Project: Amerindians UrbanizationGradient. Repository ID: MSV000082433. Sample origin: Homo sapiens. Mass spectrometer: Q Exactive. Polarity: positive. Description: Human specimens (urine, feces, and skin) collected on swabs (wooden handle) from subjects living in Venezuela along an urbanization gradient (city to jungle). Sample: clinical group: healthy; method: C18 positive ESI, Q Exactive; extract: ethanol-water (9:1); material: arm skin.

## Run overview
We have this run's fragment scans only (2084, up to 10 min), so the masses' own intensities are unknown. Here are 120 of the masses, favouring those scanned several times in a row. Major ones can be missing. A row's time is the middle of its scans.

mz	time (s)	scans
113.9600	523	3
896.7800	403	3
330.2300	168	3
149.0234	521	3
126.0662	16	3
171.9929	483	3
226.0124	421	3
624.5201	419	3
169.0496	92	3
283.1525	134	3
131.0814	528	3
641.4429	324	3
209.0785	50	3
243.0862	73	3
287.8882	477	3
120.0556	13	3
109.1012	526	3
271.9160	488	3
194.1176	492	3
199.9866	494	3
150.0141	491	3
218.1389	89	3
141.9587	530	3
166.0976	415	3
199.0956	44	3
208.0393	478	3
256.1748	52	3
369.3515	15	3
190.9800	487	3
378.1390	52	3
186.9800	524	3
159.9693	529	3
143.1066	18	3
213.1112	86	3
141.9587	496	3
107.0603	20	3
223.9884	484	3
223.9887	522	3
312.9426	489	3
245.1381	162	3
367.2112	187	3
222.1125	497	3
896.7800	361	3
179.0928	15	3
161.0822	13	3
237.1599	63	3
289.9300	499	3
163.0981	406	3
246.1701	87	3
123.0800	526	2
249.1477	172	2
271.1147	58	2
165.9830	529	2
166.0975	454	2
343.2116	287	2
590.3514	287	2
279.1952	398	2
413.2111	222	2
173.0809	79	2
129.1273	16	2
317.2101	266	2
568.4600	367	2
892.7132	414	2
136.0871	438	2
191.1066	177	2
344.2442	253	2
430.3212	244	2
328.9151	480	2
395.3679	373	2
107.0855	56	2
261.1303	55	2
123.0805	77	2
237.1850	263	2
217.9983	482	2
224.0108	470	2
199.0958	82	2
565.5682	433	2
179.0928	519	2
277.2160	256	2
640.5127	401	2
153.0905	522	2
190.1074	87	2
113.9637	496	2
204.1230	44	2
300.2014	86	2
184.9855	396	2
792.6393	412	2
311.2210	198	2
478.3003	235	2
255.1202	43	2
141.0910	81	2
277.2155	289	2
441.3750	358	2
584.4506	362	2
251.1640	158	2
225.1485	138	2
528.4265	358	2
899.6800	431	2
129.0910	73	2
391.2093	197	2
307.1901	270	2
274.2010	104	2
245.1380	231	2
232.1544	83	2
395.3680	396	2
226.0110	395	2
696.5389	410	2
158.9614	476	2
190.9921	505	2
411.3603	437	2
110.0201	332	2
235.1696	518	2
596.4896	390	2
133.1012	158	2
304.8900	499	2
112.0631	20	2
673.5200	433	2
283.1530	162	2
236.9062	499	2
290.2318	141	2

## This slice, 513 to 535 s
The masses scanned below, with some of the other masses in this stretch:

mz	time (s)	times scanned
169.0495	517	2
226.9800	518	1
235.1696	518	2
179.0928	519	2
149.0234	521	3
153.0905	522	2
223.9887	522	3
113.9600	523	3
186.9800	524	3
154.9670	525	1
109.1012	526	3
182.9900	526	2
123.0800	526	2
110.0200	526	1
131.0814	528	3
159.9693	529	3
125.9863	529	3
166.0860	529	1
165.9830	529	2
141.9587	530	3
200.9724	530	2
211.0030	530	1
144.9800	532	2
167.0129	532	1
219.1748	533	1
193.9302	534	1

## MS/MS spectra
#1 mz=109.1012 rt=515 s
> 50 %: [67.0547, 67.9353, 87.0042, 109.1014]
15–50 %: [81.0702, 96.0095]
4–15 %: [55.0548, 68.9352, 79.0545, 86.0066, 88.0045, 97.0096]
The ion is C8H13+. A better scan would help confirm this. Some main peaks are unassigned, so the spectrum may be mixed.

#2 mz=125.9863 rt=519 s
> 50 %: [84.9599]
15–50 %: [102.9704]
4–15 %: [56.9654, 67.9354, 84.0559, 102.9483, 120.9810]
Reads as inorganic or metal-containing ion.

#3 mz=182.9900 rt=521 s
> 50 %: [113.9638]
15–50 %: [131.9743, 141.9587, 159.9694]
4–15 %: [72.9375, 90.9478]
Reads as inorganic or metal-containing ion.

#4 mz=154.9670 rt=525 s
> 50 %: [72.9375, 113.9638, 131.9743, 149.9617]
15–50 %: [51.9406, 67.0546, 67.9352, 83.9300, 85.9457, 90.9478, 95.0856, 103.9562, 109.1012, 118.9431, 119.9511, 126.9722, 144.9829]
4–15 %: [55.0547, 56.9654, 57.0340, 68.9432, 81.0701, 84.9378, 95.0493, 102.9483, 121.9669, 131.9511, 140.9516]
Reads as inorganic or metal-containing ion.

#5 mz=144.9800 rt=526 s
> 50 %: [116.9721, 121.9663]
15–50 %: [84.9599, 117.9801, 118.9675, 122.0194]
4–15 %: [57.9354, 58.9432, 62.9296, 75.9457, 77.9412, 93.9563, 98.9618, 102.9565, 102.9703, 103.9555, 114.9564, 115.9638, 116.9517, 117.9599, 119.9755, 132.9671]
Reads as inorganic or metal-containing ion.

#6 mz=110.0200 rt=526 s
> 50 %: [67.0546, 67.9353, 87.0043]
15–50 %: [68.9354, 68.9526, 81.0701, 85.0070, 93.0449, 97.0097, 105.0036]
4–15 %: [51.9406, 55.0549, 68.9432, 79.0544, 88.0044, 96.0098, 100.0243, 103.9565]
Reads as inorganic or metal-containing ion. A better scan would help confirm this.

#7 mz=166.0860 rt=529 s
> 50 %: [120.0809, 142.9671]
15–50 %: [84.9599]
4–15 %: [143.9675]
[M+H]+ of C9H11NO2, probably Phenylalanine, NC(Cc1ccccc1)C(=O)O.
Fragment ions:
120.0809: C8H10N+ phenylalanine immonium
Possible structures for C9H11NO2 [M+H]+ (probability):
84% Phenylalanine, NC(Cc1ccccc1)C(=O)O
16% other

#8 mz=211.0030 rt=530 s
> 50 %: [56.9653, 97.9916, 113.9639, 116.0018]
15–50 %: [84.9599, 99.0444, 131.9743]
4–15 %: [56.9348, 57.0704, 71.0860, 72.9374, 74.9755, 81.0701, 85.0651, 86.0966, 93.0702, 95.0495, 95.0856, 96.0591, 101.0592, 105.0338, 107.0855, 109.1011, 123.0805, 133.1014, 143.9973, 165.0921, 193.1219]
Not annotated.

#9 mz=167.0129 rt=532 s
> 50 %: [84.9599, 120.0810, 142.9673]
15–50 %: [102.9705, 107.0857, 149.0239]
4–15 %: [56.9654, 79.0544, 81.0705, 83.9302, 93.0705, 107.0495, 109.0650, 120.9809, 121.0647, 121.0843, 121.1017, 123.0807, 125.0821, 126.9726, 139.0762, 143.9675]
Likely calcium adduct ion: CaC5H7N2O2+. A better scan would help confirm this.

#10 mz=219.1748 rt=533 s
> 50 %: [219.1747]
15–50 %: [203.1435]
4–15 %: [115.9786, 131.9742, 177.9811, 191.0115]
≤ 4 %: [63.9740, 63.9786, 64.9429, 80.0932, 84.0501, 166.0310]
The ion is C15H23O+. A better scan would help confirm this.

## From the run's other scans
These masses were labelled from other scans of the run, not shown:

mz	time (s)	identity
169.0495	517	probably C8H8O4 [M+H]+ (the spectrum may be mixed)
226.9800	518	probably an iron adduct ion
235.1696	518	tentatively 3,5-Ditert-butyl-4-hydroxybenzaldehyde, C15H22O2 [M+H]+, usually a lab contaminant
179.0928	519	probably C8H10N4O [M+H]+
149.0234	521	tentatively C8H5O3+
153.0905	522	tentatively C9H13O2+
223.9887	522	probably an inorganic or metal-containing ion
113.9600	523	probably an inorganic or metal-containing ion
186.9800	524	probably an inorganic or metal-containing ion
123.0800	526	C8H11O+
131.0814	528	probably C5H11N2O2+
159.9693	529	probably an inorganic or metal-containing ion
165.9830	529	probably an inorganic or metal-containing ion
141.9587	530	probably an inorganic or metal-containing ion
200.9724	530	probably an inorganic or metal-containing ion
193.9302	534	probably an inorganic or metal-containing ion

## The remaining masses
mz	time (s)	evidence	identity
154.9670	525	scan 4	probably an inorganic or metal-containing ion
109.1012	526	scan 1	probably C8H13+ (the spectrum may be mixed)
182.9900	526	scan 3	probably an inorganic or metal-containing ion
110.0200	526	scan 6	probably an inorganic or metal-containing ion
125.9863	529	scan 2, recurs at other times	probably an inorganic or metal-containing ion (perhaps background, or a peak's tail)
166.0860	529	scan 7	likely Phenylalanine, C9H11NO2 [M+H]+
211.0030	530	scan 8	unknown
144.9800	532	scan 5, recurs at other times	probably an inorganic or metal-containing ion (perhaps background, or a peak's tail)
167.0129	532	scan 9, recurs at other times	probably a calcium adduct ion (perhaps background, or a peak's tail)
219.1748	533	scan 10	probably C15H23O+